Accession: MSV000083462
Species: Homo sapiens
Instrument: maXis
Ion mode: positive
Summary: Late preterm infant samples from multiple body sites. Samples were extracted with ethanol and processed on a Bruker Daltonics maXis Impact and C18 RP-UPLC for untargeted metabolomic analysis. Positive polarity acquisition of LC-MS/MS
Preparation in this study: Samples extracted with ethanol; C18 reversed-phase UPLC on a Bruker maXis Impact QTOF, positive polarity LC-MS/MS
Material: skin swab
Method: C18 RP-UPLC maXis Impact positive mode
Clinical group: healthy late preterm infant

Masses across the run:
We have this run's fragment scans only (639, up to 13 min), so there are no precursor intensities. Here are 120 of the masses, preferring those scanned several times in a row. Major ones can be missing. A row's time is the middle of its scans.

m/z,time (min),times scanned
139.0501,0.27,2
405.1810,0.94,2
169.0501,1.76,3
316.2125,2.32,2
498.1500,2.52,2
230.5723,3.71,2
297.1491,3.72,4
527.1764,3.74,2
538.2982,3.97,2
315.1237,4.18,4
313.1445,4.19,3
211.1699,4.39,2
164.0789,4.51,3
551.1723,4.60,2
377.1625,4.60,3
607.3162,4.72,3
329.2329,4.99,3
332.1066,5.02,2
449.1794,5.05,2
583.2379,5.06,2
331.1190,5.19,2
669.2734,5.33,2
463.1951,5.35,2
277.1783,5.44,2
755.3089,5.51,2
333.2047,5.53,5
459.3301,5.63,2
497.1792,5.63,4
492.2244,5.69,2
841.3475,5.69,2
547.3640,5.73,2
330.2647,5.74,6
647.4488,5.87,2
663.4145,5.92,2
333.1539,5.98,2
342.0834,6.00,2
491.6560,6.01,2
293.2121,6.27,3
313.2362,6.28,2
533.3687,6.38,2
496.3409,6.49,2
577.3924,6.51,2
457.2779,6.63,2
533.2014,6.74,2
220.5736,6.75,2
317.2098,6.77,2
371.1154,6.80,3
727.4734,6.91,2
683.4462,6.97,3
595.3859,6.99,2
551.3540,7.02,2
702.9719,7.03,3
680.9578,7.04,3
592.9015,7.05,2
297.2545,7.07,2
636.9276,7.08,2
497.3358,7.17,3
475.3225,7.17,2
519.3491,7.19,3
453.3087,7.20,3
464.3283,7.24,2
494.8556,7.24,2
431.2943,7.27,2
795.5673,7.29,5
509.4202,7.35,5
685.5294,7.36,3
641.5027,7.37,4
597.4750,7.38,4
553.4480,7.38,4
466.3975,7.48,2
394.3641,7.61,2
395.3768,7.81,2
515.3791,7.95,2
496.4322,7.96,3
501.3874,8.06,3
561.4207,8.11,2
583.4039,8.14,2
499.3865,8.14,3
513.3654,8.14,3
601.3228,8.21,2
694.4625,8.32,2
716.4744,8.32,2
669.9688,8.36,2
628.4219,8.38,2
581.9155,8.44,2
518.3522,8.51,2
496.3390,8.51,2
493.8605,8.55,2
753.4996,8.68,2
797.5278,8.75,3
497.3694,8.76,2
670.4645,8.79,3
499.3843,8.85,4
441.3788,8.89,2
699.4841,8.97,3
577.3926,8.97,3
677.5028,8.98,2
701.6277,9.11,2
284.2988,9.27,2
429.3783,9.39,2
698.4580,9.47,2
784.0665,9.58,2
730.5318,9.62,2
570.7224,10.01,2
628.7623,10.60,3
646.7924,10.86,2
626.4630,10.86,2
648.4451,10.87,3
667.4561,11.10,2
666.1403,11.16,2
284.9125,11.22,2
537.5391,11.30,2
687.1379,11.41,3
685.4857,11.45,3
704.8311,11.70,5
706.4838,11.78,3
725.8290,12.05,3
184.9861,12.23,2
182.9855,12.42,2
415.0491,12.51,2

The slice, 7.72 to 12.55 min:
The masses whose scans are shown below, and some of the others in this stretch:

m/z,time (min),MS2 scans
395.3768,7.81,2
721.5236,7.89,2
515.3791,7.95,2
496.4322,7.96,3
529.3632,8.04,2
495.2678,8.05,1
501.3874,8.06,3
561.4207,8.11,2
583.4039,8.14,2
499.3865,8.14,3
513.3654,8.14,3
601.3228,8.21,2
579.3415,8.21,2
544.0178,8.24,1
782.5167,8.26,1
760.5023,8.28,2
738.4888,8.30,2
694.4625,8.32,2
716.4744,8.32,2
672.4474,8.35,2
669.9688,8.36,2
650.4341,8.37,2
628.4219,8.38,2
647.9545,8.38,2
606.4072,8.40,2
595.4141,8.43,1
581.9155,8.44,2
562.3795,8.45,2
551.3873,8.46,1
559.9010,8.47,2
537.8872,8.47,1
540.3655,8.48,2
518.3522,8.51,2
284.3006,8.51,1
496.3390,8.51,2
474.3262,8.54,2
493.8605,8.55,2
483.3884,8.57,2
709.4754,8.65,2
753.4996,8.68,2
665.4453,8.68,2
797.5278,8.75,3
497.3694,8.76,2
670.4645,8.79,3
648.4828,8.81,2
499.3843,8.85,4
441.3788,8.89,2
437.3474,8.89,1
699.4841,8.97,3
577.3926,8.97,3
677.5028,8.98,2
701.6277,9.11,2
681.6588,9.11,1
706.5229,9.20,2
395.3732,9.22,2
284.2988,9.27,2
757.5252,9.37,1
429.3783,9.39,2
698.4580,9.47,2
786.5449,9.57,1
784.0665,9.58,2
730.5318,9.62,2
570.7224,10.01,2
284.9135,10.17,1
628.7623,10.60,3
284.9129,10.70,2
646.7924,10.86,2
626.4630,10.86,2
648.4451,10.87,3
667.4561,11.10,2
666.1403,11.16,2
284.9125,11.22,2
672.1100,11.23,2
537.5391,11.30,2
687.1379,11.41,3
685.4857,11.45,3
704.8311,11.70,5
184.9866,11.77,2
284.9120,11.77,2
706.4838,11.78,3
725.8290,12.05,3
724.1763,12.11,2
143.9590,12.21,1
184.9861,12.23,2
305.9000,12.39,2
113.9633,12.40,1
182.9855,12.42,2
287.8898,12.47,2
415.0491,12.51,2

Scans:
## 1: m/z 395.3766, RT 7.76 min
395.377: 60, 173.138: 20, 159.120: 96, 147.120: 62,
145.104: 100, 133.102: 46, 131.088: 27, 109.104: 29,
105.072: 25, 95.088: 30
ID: No confident formula. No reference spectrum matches.

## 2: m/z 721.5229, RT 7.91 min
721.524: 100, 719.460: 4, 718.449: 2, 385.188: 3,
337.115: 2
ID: The ion is C40H74NaO9+. This ion alone may not settle the call.

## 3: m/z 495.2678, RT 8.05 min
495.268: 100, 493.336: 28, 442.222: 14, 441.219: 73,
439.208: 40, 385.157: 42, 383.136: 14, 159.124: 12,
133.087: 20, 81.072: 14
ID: Ion C30H40O4P+, likely [M+H]+ of C30H39O4P; structure open. A better scan would help confirm this. Estimated probability 0.76.
Peak assignments: 81.072 C6H9+; 385.157 C22H26O4P+; 439.208 C26H32O4P+ (C4H8 lost); 441.219 C26H34O4P+ (C4H6 lost); 495.268 C30H40O4P+ (precursor)
Ranked candidates for C30H39O4P [M+H]+: tris(4-tert-butylphenyl) phosphate, CC(C)(C)c1ccc(OP(=O)(Oc2ccc(C(C)(C)C)cc2)Oc2ccc(C(C)(C)C)cc2)cc1, p=33%; tris[4-(2-methylpropyl)phenyl] phosphate, CC(C)Cc1ccc(OP(=O)(Oc2ccc(CC(C)C)cc2)Oc2ccc(CC(C)C)cc2)cc1, p=10%; none of these, p=57%

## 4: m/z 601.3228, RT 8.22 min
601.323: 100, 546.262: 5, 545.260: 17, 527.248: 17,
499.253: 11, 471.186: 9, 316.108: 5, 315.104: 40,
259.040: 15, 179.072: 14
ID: Losses from the precursor: C4H8 to 545.260. Ranked ion formulas (unconfirmed): C30H49O12+ 0.36. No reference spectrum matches.

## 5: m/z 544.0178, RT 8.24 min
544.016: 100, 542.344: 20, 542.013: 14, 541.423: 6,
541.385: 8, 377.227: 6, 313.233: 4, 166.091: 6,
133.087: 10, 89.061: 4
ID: By mass alone: 89.061 C4H9O2+. No confident formula. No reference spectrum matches.

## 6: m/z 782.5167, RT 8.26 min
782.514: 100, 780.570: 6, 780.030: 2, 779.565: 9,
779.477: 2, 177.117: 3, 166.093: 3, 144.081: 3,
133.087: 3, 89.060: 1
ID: By mass alone: 89.060 C4H9O2+. No confident formula. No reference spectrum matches.

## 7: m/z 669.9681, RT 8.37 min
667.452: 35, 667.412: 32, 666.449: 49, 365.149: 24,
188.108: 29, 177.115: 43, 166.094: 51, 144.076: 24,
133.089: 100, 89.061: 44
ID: By mass alone: 89.061 C4H9O2+. No confident formula. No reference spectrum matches.

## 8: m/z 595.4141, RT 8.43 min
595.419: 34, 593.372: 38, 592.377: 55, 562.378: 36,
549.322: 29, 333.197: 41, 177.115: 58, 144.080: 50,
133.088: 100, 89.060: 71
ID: By mass alone: 89.060 C4H9O2+. No confident formula. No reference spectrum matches.

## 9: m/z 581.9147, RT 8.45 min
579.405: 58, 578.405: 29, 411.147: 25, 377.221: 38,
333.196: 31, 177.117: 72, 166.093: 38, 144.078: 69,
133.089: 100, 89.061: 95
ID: By mass alone: 89.061 C4H9O2+. No confident formula. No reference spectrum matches.

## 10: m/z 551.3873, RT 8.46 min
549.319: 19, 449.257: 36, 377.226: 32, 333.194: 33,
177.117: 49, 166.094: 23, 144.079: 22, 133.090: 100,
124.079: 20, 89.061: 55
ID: By mass alone: 89.061 C4H9O2+. No confident formula. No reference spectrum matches.

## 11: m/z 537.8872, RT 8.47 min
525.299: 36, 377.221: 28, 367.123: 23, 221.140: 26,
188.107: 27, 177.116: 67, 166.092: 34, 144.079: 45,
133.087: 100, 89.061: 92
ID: By mass alone: 89.061 C4H9O2+. No confident formula. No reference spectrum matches.

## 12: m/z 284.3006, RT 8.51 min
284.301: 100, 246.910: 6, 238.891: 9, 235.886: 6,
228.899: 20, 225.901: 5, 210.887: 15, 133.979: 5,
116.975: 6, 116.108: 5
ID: Likely inorganic or metal-containing ion. A better scan would help confirm this. Estimated probability 0.61.

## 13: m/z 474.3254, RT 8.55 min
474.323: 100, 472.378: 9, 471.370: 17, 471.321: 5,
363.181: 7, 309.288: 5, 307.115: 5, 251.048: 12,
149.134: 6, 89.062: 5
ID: By mass alone: 149.134 C11H17+, 89.062 C4H9O2+. No confident formula. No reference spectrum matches.

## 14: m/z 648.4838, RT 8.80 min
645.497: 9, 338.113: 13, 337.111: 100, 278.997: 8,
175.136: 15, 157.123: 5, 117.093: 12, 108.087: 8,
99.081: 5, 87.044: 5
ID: By mass alone: 117.093 C6H13O2+, 87.044 C4H7O2+. No confident formula. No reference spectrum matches.

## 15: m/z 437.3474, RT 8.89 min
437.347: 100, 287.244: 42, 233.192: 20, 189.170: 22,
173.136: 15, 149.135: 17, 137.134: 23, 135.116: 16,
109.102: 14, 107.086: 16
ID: The ion is C30H45O2+. A better scan would help confirm this.

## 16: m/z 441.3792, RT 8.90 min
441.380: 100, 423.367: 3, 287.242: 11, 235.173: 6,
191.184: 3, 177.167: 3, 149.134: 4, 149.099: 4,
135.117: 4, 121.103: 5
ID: Losses from the precursor: H2O to 423.367. By mass alone: 149.134 C11H17+, 121.103 C9H13+. No confident formula. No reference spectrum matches.

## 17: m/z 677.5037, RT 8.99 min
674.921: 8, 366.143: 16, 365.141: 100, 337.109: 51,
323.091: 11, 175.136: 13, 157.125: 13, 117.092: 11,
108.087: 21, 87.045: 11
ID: Best ion formula, uncertain: C37H70N2NaO7+. A better scan would help confirm this.

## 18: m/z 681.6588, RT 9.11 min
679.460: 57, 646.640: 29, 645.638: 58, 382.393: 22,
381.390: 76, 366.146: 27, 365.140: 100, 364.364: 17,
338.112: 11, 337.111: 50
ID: Best ion formula, uncertain: C42H85N2O4+. A better scan would help confirm this.

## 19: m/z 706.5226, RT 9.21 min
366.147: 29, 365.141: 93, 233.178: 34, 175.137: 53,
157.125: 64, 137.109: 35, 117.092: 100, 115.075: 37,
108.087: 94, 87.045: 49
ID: By mass alone: 137.109 C8H13N2+, 87.045 C4H7O2+. No confident formula. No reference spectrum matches.

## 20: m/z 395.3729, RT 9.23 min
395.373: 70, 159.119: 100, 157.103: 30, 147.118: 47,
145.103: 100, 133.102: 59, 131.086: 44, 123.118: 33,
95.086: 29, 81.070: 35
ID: By mass alone: 123.118 C9H15+. No confident formula. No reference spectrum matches.

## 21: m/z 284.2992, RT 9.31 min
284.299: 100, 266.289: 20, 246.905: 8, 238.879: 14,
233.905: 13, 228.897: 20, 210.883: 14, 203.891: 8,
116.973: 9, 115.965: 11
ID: Likely inorganic or metal-containing ion. A better scan would help confirm this. Estimated probability 0.78.

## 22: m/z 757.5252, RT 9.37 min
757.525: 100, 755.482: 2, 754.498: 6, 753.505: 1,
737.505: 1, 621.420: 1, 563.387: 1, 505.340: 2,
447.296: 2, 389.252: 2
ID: Best ion formula, uncertain: C42H75N2NaO6P+. This ion alone may not settle the call.

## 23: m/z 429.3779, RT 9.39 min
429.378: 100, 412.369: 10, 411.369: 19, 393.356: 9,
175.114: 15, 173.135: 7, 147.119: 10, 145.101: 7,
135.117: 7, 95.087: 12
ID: Ion C29H49O2+, likely [M+H]+ of C29H48O2; structure open. A better scan would help confirm this. Estimated probability 0.80.
Peak assignments: 95.087 C7H11+; 135.117 C10H15+; 145.101 C11H13+; 147.119 C11H15+; 173.135 C13H17+; 175.114 C12H15O+; 393.356 C29H45+ (2 H2O lost); 429.378 C29H49O2+ (precursor)
Ranked candidates for C29H48O2 [M+H]+: CCC(CCC(C)C1CCC2C3C(=O)C=C4CC(O)CCC4(C)C3CCC12C)C(C)C, p=25%; CCC(CCC(C)C1CCC2C3C(C=O)=C4CC(O)CCC4(C)C3CCC12C)C(C)C, p=7%; Stigmastane-3,6-dione, CCC(CCC(C)C1CCC2C3CC(=O)C4CC(=O)CCC4(C)C3CCC12C)C(C)C, p=4%; CCC(CCC(C)C1CCC2C3C(=O)C(=O)C4CCCCC4(C)C3CCC12C)C(C)C, p=3%; none of these, p=61%

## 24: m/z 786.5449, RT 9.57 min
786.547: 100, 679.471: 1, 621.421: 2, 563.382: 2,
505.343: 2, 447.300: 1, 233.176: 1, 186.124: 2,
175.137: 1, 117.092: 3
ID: Probably PC O-36:6, C44H78NO7P, as [M+Na]+. This ion alone may not settle the call. Estimated probability 0.72.
Peak assignments: 117.092 C6H13O2+; 186.124 C11H17NNa+; 233.176 C12H25O4+; 786.547 C44H78NNaO7P+ (precursor)

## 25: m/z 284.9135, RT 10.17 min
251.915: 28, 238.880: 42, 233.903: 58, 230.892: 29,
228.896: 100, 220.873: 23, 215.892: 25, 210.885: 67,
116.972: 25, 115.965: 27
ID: Likely inorganic or metal-containing ion. Estimated probability 0.80.

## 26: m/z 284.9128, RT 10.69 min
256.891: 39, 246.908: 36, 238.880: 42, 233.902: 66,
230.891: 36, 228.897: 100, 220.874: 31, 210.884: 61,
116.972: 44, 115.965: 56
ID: Likely inorganic or metal-containing ion. Estimated probability 0.80.

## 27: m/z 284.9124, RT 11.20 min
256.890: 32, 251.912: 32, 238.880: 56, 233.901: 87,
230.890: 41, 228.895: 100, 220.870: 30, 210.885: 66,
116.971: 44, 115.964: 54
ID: Likely inorganic or metal-containing ion. Estimated probability 0.80.

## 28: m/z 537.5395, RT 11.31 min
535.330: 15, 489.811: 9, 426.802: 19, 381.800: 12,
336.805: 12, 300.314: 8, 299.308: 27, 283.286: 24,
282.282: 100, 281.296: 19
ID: [M+H]+ of C34H68N2O2; a weak lead is N-[2-(hexadecanoylamino)ethyl]hexadecanamide, CCCCCCCCCCCCCCCC(=O)NCCNC(=O)CCCCCCCCCCCCCCC or something close to it. Estimated probability 0.66.
Peak assignments: 281.296 C18H37N2+; 282.282 C18H36NO+; 299.308 C18H39N2O+

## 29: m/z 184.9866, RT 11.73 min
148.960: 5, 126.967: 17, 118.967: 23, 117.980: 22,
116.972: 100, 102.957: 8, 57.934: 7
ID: Likely inorganic or metal-containing ion. Estimated probability 0.80.

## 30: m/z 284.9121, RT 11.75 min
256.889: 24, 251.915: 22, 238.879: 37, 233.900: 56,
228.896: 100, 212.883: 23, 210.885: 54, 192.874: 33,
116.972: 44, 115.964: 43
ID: Likely inorganic or metal-containing ion. Estimated probability 0.80.

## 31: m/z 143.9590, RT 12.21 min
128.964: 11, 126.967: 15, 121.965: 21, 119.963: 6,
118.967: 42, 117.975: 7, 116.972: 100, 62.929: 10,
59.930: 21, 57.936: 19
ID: Likely inorganic or metal-containing ion. Estimated probability 0.80.

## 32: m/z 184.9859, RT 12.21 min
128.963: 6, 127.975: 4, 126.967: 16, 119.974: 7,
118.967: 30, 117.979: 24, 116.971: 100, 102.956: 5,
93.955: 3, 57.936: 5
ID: Likely inorganic or metal-containing ion. Estimated probability 0.80.

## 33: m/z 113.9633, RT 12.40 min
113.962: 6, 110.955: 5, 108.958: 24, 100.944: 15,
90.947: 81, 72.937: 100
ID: Likely inorganic or metal-containing ion. Estimated probability 0.80.

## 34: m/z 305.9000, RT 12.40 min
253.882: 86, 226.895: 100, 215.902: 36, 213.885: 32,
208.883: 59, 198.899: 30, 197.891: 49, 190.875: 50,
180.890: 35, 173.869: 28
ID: Likely inorganic or metal-containing ion. Estimated probability 0.80.

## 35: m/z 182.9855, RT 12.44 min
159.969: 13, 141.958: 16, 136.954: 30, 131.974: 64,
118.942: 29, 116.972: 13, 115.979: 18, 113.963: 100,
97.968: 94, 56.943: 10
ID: Likely inorganic or metal-containing ion. Estimated probability 0.80.

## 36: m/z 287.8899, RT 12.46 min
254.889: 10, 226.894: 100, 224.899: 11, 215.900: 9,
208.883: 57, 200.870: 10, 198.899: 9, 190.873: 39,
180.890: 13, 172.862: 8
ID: Likely inorganic or metal-containing ion. Estimated probability 0.80.

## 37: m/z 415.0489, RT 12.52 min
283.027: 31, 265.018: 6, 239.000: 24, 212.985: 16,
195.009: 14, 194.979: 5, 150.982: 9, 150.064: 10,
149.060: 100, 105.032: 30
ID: Ranked ion formulas (unconfirmed): C18H17ClN2NaO4S+ 0.11. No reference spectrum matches.

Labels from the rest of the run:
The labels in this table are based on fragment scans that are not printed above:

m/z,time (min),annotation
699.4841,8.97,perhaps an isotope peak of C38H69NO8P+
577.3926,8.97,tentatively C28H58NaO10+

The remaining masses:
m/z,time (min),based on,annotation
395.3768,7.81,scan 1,unlabelled
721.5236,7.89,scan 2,probably C40H74NaO9+
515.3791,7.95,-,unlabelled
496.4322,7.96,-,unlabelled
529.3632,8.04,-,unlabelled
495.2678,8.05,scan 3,probably C30H39O4P [M+H]+
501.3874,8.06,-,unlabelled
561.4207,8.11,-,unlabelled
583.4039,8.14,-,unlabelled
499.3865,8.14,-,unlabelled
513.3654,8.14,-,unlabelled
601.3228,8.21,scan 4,unlabelled
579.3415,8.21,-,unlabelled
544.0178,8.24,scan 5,unlabelled
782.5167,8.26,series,"probably a PEG-type polymer or detergent, in a series 44.026 Da apart in neutral mass"
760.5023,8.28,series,"probably a PEG-type polymer or detergent, in a series 44.026 Da apart in neutral mass"
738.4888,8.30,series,"probably a PEG-type polymer or detergent, in a series 44.026 Da apart in neutral mass"
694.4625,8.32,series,"probably a PEG-type polymer or detergent, in a series 44.026 Da apart in neutral mass"
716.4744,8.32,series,"probably a PEG-type polymer or detergent, in a series 44.026 Da apart in neutral mass"
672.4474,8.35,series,"probably a PEG-type polymer or detergent, in a series 44.026 Da apart in neutral mass"
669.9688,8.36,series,"probably a PEG-type polymer or detergent, in a series 44.026 Da apart in neutral mass"
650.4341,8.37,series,"probably a PEG-type polymer or detergent, in a series 44.026 Da apart in neutral mass"
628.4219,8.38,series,"probably a PEG-type polymer or detergent, in a series 44.026 Da apart in neutral mass"
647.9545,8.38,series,"probably a PEG-type polymer or detergent, in a series 44.026 Da apart in neutral mass"
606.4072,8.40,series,"probably a PEG-type polymer or detergent, in a series 44.026 Da apart in neutral mass"
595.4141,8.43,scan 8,unlabelled
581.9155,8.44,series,"probably a PEG-type polymer or detergent, in a series 44.026 Da apart in neutral mass"
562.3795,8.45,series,"probably a PEG-type polymer or detergent, in a series 44.026 Da apart in neutral mass"
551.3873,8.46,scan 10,unlabelled
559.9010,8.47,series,"probably a PEG-type polymer or detergent, in a series 44.026 Da apart in neutral mass"
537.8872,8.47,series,"probably a PEG-type polymer or detergent, in a series 44.026 Da apart in neutral mass"
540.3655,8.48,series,"probably a PEG-type polymer or detergent, in a series 44.026 Da apart in neutral mass"
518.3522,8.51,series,"probably a PEG-type polymer or detergent, in a series 44.026 Da apart in neutral mass"
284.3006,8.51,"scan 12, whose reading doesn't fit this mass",unlabelled
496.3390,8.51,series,"probably a PEG-type polymer or detergent, in a series 44.026 Da apart in neutral mass"
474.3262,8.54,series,"probably a PEG-type polymer or detergent, in a series 44.026 Da apart in neutral mass"
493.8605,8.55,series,"probably a PEG-type polymer or detergent, in a series 44.026 Da apart in neutral mass"
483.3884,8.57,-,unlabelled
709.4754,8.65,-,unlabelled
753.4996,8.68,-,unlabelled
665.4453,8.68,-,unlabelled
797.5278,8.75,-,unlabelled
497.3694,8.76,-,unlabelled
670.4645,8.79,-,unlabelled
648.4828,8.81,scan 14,unlabelled
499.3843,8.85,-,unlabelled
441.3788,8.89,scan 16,unlabelled
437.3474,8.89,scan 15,probably C30H45O2+
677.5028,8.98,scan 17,tentatively C37H70N2NaO7+
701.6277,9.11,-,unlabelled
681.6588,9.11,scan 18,tentatively C42H85N2O4+
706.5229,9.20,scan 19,unlabelled
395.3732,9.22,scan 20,unlabelled
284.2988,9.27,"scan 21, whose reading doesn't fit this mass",unlabelled
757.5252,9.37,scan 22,tentatively C42H75N2NaO6P+
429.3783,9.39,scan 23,probably C29H48O2 [M+H]+
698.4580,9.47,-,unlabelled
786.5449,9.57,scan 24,"likely PC O-36:6, C44H78NO7P [M+Na]+"
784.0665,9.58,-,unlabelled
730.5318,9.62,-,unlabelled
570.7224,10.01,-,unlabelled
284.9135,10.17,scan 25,probably an inorganic or metal-containing ion
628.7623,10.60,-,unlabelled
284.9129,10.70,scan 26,probably an inorganic or metal-containing ion
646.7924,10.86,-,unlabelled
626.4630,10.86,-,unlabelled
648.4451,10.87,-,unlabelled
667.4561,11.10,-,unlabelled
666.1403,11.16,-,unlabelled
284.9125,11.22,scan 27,probably an inorganic or metal-containing ion
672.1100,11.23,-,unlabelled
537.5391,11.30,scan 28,"tentatively N-[2-(hexadecanoylamino)ethyl]hexadecanamide or an isomer, C34H68N2O2 [M+H]+, usually a lab contaminant"
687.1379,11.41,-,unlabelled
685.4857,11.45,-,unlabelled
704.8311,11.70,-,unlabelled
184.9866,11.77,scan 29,probably an inorganic or metal-containing ion
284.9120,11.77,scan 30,probably an inorganic or metal-containing ion
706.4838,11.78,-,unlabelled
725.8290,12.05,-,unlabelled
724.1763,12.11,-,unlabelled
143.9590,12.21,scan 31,probably an inorganic or metal-containing ion
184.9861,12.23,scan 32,probably an inorganic or metal-containing ion
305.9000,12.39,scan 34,probably an inorganic or metal-containing ion
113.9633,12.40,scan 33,probably an inorganic or metal-containing ion
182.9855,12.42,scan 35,probably an inorganic or metal-containing ion
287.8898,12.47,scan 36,probably an inorganic or metal-containing ion
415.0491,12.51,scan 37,unlabelled